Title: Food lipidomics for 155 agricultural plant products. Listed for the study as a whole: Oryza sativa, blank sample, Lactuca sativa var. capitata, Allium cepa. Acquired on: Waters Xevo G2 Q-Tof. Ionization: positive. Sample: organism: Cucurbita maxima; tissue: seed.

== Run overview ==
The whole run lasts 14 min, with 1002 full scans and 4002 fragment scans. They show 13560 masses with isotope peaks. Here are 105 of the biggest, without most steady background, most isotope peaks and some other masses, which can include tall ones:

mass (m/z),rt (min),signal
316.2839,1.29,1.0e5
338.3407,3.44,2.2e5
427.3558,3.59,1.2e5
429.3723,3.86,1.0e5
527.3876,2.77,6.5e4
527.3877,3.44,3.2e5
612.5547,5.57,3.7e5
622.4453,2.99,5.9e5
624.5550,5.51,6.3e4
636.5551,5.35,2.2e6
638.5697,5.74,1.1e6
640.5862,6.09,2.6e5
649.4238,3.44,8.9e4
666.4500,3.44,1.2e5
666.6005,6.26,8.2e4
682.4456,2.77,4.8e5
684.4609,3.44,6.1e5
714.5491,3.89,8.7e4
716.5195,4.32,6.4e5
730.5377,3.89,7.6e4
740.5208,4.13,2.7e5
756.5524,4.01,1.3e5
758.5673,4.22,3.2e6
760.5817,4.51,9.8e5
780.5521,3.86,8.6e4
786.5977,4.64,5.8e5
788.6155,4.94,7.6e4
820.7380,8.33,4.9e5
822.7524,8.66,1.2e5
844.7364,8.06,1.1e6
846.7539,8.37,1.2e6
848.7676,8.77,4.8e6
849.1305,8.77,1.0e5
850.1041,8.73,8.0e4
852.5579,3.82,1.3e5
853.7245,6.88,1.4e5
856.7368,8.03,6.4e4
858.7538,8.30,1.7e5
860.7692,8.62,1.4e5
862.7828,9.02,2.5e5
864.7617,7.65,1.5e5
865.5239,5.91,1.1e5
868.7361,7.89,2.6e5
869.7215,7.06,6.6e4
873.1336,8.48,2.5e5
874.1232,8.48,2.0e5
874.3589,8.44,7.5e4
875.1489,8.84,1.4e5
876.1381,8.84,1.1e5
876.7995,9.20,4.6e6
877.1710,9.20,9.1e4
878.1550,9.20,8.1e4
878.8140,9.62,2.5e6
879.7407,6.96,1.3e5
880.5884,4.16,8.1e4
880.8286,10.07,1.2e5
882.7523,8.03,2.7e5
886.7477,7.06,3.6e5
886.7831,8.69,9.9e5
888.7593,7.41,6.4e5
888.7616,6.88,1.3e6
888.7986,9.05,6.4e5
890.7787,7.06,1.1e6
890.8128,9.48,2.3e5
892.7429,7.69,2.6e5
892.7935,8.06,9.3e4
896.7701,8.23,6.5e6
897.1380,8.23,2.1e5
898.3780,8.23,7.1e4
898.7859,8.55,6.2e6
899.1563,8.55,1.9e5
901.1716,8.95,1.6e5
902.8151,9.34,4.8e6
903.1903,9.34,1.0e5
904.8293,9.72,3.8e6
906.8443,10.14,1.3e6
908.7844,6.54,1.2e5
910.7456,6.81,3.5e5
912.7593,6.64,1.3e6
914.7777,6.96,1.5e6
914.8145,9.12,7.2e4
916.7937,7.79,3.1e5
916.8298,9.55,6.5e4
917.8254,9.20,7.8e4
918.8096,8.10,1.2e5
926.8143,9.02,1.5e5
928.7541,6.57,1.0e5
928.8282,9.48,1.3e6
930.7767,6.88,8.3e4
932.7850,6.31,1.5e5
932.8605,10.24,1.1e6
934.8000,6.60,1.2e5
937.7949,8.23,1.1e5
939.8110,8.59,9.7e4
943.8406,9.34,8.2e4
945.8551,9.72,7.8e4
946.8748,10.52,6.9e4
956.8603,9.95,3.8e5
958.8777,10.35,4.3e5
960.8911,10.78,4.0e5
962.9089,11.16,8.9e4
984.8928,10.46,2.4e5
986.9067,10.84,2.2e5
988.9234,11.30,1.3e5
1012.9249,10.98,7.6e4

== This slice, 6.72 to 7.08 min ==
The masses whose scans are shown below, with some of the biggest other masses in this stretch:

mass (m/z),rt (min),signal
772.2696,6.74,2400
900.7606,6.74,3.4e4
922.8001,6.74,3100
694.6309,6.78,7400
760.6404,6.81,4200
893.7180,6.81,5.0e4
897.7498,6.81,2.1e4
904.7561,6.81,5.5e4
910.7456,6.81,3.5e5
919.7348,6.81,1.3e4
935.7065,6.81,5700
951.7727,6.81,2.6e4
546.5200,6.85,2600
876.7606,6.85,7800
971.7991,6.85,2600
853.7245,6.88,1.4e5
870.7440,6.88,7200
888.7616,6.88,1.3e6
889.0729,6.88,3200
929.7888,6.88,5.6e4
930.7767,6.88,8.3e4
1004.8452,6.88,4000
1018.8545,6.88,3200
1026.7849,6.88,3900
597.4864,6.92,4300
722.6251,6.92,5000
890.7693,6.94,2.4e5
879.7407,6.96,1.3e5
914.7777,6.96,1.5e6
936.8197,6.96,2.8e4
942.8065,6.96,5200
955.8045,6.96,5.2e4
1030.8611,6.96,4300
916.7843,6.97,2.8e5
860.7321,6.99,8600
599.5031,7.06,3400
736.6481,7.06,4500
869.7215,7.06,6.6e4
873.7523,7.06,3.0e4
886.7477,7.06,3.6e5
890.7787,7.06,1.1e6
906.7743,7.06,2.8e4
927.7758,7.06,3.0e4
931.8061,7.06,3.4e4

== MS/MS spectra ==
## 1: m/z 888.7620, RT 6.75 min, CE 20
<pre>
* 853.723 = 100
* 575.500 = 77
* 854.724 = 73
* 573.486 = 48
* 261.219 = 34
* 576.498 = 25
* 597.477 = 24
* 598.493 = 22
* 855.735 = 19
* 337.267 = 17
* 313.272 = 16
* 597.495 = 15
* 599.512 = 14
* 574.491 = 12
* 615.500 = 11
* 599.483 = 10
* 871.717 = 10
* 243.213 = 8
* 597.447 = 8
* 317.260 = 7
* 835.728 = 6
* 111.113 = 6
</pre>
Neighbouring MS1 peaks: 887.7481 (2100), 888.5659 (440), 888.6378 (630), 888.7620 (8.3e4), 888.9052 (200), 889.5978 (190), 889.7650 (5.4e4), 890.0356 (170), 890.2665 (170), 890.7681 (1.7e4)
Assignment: Ion formula C55H102NO7+; adduct and structure open. Class: Glycerolipids.
Peaks: 261.219 C18H29O+ | 313.272 C19H37O3+ | 573.486 C37H65O4+ | 575.500 C37H67O4+ | 576.498 C36H66NO4+ | 597.477 C35H65O7+ | 598.493 C39H66O4+• | 615.500 C39H67O5+ | 853.723 C55H97O6+ (H2O + NH3 lost) | 854.724 C54H96NO6+ | 855.735 C54H97NO6+•

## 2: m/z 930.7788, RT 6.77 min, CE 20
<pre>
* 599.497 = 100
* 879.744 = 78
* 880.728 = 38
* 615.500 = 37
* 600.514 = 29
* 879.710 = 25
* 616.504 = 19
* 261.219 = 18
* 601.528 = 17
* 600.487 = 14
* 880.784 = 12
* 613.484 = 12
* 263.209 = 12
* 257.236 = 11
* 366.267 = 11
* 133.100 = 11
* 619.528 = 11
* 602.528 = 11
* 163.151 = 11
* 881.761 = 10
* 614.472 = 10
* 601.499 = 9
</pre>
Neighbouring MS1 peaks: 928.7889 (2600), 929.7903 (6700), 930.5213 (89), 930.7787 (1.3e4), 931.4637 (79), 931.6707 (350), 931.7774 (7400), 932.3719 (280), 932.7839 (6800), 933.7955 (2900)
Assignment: Best ion formula, uncertain: C57H104NO8+. A better scan would help confirm this.

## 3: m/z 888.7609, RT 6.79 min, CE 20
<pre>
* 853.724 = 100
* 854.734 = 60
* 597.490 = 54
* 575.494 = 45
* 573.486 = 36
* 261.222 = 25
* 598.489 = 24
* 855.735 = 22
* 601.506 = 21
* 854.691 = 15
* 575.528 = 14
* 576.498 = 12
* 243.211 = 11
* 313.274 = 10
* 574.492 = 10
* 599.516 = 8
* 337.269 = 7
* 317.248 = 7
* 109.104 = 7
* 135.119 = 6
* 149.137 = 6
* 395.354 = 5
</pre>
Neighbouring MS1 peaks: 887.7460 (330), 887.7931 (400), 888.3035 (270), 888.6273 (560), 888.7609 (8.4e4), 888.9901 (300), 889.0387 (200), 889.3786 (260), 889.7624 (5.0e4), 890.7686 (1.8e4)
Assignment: Best ion formula, uncertain: C55H102NO7+. A better scan would help confirm this.
Peaks: 243.211 C18H27+ | 261.222 C18H29O+ | 313.274 C19H37O3+ | 317.248 C21H33O2+ | 395.354 C25H47O3+ | 573.486 C37H65O4+ | 575.494 C36H65NO4+• | 601.506 C35H69O7+ | 853.724 C55H97O6+ (H2O + NH3 lost) | 854.734 C55H98O6+•

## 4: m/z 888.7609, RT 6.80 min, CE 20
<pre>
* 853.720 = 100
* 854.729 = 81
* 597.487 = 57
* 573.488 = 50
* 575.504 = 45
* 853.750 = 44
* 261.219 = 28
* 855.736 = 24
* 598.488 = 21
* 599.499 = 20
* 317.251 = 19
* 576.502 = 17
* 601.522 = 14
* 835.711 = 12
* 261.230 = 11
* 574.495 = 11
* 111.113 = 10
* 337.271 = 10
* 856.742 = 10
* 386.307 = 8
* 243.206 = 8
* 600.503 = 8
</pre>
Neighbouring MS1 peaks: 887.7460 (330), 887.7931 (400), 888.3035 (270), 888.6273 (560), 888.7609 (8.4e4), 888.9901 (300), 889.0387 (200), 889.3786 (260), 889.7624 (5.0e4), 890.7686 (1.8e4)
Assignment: Ion formula C55H102NO7+; adduct and structure open. Class: Glycerolipids.
Peaks: 337.271 C21H37O3+ | 386.307 C25H40NO2+ | 573.488 C37H65O4+ | 574.495 C37H66O4+• | 575.504 C37H67O4+ | 576.502 C36H66NO4+ | 599.499 C39H67O4+ | 601.522 C39H69O4+ | 835.711 C55H95O5+ (2 H2O + NH3 lost) | 853.750 C55H99NO5+• | 854.729 C54H96NO6+ | 855.736 C54H97NO6+• | 856.742 C54H98NO6+ (CH4O lost)

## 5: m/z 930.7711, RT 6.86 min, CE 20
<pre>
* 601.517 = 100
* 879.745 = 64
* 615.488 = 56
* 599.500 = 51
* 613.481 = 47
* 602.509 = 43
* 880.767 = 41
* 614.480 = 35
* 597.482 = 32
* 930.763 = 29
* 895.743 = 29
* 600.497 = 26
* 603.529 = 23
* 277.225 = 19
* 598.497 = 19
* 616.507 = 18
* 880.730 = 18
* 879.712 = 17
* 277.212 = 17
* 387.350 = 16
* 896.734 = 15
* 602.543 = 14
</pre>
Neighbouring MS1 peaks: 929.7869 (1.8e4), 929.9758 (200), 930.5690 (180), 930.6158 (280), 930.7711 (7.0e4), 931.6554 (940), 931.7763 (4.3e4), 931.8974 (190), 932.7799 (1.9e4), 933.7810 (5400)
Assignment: Best ion formula, uncertain: C57H104NO8+. Class: Glycerolipids.
Peaks: 387.350 C26H45NO+• | 598.497 C39H66O4+• | 599.500 C39H67O4+ | 600.497 C38H66NO4+ | 601.517 C39H69O4+ | 613.481 C39H65O5+ | 614.480 C38H64NO5+ | 615.488 C38H65NO5+• | 616.507 C39H68O5+• | 880.767 C53H102NO8+ (C4H2 lost) | 895.743 C57H99O7+ (H2O + NH3 lost) | 896.734 C56H98NO7+

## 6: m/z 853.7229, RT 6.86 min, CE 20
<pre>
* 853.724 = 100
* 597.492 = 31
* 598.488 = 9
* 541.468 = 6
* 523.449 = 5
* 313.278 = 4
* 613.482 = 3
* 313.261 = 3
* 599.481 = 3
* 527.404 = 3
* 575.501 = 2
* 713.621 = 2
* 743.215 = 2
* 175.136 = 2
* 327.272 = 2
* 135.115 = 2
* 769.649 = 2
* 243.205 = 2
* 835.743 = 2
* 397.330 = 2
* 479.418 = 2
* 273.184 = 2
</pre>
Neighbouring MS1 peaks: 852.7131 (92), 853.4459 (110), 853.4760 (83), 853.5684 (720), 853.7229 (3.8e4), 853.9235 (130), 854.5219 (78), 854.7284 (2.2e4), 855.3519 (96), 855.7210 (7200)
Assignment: Elutes with scan 1, whose fragments include this mass, so it may be a piece broken off in the ion source. Going by this scan only: Best ion formula, uncertain: C55H97O6+.
Peaks: 273.184 C18H25O2+ | 397.330 C24H45O4+ | 523.449 C36H59O2+ | 575.501 C37H67O4+ | 597.492 C39H65O4+ | 613.482 C39H65O5+ | 769.649 C53H85O3+ | 853.724 C55H97O6+ (precursor)

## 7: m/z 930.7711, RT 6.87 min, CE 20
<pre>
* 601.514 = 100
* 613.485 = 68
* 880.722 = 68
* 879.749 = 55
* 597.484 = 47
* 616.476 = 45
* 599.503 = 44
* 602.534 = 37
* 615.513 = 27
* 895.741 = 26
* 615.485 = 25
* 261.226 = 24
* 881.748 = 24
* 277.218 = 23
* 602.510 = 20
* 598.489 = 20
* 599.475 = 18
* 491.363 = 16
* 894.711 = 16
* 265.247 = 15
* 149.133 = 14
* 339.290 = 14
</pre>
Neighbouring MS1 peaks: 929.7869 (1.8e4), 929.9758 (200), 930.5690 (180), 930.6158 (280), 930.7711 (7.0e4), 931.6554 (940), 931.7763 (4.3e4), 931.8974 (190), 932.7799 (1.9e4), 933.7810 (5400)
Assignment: Best ion formula, uncertain: C57H104NO8+.
Peaks: 149.133 C11H17+ | 277.218 C18H29O2+ | 339.290 C21H39O3+ | 491.363 C29H49NO5+• | 597.484 C39H65O4+ | 599.503 C39H67O4+ | 602.534 C35H72NO6+ | 613.485 C39H65O5+ | 615.485 C35H67O8+ | 616.476 C34H66NO8+ | 880.722 C56H96O7+• | 881.748 C56H99NO6+• | 895.741 C57H99O7+ (H2O + NH3 lost)

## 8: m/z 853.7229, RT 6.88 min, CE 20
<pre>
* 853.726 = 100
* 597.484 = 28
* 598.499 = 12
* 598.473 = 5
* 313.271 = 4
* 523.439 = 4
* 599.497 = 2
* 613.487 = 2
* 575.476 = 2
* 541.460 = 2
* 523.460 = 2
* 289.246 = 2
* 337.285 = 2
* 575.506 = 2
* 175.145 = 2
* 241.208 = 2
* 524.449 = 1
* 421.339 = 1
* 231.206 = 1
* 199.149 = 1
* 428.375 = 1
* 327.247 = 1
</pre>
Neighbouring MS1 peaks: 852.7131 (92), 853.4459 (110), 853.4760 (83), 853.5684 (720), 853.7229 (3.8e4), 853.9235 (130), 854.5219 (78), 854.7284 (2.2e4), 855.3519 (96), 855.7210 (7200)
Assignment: Elutes with scan 1, whose fragments include this mass, so it may be a piece broken off in the ion source. Going by this scan only: Likely formula C55H96O6 ([M+H]+, ion C55H97O6+). Class: Glycerolipids.
Peaks: 199.149 C15H19+ | 313.271 C19H37O3+ | 523.439 C32H59O5+ | 541.460 C36H61O3+ | 575.506 C37H67O4+ | 597.484 C39H65O4+ | 598.499 C39H66O4+• | 613.487 C39H65O5+ | 853.726 C55H97O6+ (precursor)

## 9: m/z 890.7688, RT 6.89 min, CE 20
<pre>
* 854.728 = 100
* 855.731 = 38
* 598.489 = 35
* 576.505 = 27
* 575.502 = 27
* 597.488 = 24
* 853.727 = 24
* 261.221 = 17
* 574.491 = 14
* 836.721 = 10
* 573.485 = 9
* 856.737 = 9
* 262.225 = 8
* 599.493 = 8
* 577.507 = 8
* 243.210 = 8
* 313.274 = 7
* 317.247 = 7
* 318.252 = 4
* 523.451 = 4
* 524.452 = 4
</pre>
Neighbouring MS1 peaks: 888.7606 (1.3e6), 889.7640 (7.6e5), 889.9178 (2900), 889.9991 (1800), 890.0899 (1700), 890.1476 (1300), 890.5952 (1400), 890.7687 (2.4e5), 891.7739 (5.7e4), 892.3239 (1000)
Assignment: Best ion formula, uncertain: C55H102NO7+. The selected precursor is its M+2 isotope peak.

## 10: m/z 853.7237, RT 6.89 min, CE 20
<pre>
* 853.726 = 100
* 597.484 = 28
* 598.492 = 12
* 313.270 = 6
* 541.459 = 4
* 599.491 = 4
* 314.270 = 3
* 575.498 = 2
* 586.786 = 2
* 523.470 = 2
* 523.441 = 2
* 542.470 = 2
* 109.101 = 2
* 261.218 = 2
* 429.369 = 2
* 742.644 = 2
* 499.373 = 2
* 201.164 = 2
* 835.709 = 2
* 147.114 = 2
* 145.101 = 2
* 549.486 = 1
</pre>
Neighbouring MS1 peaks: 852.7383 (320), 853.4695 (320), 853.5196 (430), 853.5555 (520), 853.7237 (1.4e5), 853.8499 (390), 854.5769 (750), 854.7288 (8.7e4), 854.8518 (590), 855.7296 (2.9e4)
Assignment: Elutes with scan 1, whose fragments include this mass, so it may be a piece broken off in the ion source. Without that clue: Likely formula C55H96O6 ([M+H]+, ion C55H97O6+).
Peaks: 109.101 C8H13+ | 145.101 C11H13+ | 201.164 C15H21+ | 523.470 C33H63O4+ | 541.459 C36H61O3+ | 549.486 C35H65O4+ | 597.484 C39H65O4+ | 598.492 C39H66O4+• | 853.726 C55H97O6+ (precursor)

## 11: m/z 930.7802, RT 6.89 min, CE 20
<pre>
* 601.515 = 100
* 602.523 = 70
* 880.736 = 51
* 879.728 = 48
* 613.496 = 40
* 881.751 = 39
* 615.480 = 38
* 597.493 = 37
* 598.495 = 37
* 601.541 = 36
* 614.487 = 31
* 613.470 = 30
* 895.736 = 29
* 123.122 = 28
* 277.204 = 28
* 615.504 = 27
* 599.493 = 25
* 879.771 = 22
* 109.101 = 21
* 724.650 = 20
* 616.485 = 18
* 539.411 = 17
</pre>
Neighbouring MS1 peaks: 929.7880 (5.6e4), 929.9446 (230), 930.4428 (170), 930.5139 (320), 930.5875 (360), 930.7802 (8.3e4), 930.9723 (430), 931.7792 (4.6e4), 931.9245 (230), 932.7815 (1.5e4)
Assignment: Best ion formula, uncertain: C57H104NO8+. A better scan would help confirm this.
Peaks: 109.101 C8H13+ | 277.204 C17H27NO2+• | 598.495 C39H66O4+• | 599.493 C38H65NO4+• | 601.515 C39H69O4+ | 601.541 C36H73O6+ | 602.523 C39H70O4+• | 613.470 C35H65O8+ | 614.487 C39H66O5+• | 615.480 C35H67O8+ | 724.650 C44H86NO6+ | 879.728 C56H97NO6+• | 880.736 C56H98NO6+ | 881.751 C56H99NO6+• | 895.736 C57H99O7+ (H2O + NH3 lost)

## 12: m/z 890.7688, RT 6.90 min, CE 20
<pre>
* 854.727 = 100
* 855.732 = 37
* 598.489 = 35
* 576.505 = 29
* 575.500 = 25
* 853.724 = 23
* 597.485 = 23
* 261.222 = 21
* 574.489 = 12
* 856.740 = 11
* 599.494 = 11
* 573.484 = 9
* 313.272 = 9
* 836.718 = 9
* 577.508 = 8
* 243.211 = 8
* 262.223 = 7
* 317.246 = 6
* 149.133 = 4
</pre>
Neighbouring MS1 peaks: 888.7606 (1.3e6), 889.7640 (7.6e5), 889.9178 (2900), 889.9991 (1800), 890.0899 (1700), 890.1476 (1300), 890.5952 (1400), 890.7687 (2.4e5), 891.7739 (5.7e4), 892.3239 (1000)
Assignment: Best ion formula, uncertain: C55H102NO7+. Class: Glycerolipids. The selected precursor is its M+2 isotope peak.

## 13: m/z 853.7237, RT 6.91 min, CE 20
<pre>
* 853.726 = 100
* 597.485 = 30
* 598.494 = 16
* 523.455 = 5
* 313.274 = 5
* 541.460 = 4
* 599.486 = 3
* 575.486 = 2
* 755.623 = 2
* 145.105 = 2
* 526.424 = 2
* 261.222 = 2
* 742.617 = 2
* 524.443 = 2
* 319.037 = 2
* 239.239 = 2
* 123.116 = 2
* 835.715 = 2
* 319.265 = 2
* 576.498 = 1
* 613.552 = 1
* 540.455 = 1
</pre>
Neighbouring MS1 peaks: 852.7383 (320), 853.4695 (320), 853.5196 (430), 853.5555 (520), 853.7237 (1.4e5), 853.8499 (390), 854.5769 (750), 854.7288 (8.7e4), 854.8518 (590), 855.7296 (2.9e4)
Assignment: Elutes with scan 1, whose fragments include this mass, so it may be a piece broken off in the ion source. Without that clue: Likely formula C55H96O6 ([M+H]+, ion C55H97O6+).
Peaks: 123.116 C9H15+ | 261.222 C18H29O+ | 313.274 C19H37O3+ | 319.265 C21H35O2+ | 541.460 C36H61O3+ | 597.485 C39H65O4+ | 598.494 C39H66O4+• | 613.552 C41H73O3+ | 755.623 C48H83O6+ (C7H14 lost) | 835.715 C55H95O5+ (H2O lost) | 853.726 C55H97O6+ (precursor)

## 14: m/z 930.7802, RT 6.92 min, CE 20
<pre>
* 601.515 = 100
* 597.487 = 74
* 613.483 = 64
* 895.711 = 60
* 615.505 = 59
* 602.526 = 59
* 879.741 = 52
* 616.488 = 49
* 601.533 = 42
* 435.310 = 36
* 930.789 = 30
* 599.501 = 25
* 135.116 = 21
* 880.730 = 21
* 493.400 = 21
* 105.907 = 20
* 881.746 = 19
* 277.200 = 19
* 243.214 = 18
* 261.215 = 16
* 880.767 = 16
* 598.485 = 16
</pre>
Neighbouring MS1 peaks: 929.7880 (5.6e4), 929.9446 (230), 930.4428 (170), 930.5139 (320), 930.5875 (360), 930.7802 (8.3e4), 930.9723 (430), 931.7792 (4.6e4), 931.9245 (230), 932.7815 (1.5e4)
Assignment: Best ion formula, uncertain: C57H104NO8+. A better scan would help confirm this.
Peaks: 135.116 C10H15+ | 277.200 C14H29O5+ | 435.310 C26H43O5+ | 597.487 C39H65O4+ | 598.485 C38H64NO4+ | 599.501 C39H67O4+ | 601.515 C39H69O4+ | 602.526 C39H70O4+• | 613.483 C39H65O5+ | 881.746 C56H99NO6+•

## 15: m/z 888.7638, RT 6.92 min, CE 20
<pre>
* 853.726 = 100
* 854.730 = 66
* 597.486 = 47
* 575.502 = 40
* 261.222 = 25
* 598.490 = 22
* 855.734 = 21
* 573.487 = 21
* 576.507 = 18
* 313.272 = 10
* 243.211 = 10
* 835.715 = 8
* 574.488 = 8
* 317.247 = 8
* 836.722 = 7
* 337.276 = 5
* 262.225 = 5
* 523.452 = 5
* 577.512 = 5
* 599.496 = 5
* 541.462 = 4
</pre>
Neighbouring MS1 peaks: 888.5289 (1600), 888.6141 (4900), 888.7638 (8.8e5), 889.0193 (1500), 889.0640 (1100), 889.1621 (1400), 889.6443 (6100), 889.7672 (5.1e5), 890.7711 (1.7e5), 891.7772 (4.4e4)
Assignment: Likely formula C55H98O7 ([M+NH4]+, ion C55H102NO7+). Class: Glycerolipids.
Peaks: 243.211 C18H27+ | 261.222 C18H29O+ | 313.272 C19H37O3+ | 317.247 C21H33O2+ | 337.276 C21H37O3+ | 541.462 C36H61O3+ | 573.487 C37H65O4+ | 575.502 C37H67O4+ | 835.715 C55H95O5+ (2 H2O + NH3 lost) | 853.726 C55H97O6+ (H2O + NH3 lost) | 854.730 C55H98O6+•

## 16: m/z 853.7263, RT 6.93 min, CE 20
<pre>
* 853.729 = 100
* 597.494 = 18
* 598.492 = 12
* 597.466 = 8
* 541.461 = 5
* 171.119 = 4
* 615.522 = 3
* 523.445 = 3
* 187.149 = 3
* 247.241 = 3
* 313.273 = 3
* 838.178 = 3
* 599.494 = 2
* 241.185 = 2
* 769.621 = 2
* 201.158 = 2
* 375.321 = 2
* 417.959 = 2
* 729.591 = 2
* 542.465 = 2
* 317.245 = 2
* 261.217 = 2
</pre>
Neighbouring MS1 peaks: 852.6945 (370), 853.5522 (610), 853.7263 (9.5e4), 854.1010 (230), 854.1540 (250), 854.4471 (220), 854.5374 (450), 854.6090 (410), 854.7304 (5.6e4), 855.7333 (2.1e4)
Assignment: Appears at about the same time as scan 15, and the two masses fit one molecule, C55H98O7, as [M+NH4]+ there and [M+H-H2O]+ here. That would make the ion C55H97O6+.

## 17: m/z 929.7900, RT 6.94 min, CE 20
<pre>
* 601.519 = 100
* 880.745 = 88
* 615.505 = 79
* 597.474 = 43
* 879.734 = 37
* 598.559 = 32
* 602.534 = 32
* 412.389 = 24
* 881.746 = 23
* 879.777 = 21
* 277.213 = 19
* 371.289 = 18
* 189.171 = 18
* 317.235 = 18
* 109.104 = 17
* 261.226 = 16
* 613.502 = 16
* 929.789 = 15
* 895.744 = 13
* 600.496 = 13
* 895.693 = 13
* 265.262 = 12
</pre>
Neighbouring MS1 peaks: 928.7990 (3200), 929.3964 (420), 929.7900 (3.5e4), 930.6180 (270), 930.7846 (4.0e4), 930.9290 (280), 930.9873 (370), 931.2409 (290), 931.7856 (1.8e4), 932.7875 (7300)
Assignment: Best ion formula, uncertain: C57H105N2O7+. This ion alone may not settle the call.
Peaks: 265.262 C17H33N2+ | 277.213 C13H29N2O4+ | 371.289 C20H39N2O4+ | 597.474 C35H65O7+ | 598.559 C40H72NO2+ | 602.534 C35H72NO6+ | 613.502 C36H69O7+ | 879.734 C56H97NO6+• | 879.777 C53H103N2O7+ (C4H2 lost) | 880.745 C56H98NO6+ | 895.744 C56H99N2O6+ | 929.789 C57H105N2O7+ (precursor)

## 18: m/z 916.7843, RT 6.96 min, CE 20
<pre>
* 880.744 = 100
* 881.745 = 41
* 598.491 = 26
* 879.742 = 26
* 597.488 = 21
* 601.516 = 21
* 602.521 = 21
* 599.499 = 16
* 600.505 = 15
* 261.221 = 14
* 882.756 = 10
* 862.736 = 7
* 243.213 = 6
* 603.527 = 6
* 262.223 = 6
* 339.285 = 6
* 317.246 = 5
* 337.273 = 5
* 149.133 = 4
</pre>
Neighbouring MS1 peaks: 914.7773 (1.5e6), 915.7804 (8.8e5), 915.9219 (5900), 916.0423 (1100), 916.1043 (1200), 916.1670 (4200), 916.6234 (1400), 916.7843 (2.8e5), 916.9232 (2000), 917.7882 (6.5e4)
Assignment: Ion formula C57H104NO7+; adduct and structure open. Class: Glycerolipids. The selected precursor is its M+2 isotope peak.

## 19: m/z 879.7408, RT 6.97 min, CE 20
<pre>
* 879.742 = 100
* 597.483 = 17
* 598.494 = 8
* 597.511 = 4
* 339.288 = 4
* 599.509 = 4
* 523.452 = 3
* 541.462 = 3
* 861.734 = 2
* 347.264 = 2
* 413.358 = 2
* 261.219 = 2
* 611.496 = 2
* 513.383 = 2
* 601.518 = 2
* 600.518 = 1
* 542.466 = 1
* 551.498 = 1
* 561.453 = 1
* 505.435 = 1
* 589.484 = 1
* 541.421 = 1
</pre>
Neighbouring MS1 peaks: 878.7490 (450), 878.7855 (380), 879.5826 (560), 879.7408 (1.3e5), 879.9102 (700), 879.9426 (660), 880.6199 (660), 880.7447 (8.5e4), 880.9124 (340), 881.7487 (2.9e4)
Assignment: Best ion formula, uncertain: C57H99O6+.
Peaks: 339.288 C21H39O3+ | 523.452 C36H59O2+ | 541.421 C35H57O4+ | 541.462 C36H61O3+ | 561.453 C35H61O5+ | 589.484 C37H65O5+ | 597.483 C39H65O4+ | 597.511 C36H69O6+ | 598.494 C39H66O4+• | 601.518 C39H69O4+ | 861.734 C57H97O5+ (H2O lost) | 879.742 C57H99O6+ (precursor)

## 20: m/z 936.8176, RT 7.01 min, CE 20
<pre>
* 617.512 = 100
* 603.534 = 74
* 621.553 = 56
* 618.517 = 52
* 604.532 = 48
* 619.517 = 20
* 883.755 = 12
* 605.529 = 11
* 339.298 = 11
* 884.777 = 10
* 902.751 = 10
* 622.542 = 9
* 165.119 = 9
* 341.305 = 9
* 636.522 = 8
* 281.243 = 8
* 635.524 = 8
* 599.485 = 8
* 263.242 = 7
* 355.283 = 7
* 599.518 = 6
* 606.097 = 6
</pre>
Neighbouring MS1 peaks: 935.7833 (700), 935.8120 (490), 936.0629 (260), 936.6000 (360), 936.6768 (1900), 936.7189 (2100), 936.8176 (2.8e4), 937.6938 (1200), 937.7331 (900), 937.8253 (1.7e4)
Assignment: Best ion formula, uncertain: C57H110NO8+.

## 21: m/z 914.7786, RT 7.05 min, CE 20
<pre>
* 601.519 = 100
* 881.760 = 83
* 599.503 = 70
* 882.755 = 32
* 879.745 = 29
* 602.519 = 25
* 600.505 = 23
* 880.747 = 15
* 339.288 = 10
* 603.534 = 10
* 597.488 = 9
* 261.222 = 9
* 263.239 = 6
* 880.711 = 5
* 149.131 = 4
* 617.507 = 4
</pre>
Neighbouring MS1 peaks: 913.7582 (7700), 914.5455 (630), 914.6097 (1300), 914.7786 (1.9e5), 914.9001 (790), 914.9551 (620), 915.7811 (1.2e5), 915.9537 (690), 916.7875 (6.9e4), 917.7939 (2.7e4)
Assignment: Ion formula C57H104NO7+; adduct and structure open. Class: Glycerolipids.
Peaks: 149.131 C11H17+ | 261.222 C18H29O+ | 339.288 C21H39O3+ | 597.488 C39H65O4+ | 599.503 C39H67O4+ | 601.519 C39H69O4+ | 602.519 C38H68NO4+ | 603.534 C39H71O4+ | 879.745 C57H99O6+ (H2O + NH3 lost) | 880.747 C57H100O6+• | 882.755 C56H100NO6+ (CH4O lost)

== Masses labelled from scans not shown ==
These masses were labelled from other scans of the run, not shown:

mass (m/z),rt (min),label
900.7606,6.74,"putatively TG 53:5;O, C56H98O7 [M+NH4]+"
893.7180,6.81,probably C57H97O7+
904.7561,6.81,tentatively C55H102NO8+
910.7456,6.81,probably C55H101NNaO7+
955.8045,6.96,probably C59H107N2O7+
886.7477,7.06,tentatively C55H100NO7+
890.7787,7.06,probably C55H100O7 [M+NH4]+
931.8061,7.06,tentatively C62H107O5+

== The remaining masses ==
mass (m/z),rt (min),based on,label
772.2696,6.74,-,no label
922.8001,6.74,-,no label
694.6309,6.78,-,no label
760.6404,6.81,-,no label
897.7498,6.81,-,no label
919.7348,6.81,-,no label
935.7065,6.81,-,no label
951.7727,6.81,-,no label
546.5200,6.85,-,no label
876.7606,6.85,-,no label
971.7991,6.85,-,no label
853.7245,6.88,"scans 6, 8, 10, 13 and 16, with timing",probably [M+H-H2O]+ of the molecule that gives 888.7616 (C55H98O7)
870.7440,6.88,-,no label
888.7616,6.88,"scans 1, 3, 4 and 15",probably C55H98O7 [M+NH4]+
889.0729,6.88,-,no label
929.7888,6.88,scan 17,tentatively C57H105N2O7+
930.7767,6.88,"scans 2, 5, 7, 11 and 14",tentatively C57H104NO8+
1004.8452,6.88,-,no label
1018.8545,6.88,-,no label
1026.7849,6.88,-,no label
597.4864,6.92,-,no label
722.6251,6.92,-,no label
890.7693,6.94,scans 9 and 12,perhaps an isotope peak of C55H102NO7+
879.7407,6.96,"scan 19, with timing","C57H99O6+, probably an in-source fragment of the molecule that gives 914.7777 (C57H104NO7+)"
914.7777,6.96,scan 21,C57H104NO7+
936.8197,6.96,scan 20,tentatively C57H110NO8+
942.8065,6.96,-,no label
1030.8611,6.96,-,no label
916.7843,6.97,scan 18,perhaps an isotope peak of C57H104NO7+
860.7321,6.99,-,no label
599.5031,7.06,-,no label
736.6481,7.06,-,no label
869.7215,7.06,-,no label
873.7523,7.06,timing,probably [M+H]+ of the molecule that gives 890.7787 (C55H100O7)
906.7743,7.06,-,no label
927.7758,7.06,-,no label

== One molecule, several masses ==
- At 6.88 min, 2 masses probably come from one molecule, C55H98O7: 888.7616 [M+NH4]+ and 853.7245 [M+H-H2O]+.
- At 7.06 min, 2 masses probably come from one molecule, C55H100O7: 890.7787 [M+NH4]+ and 873.7523 [M+H]+.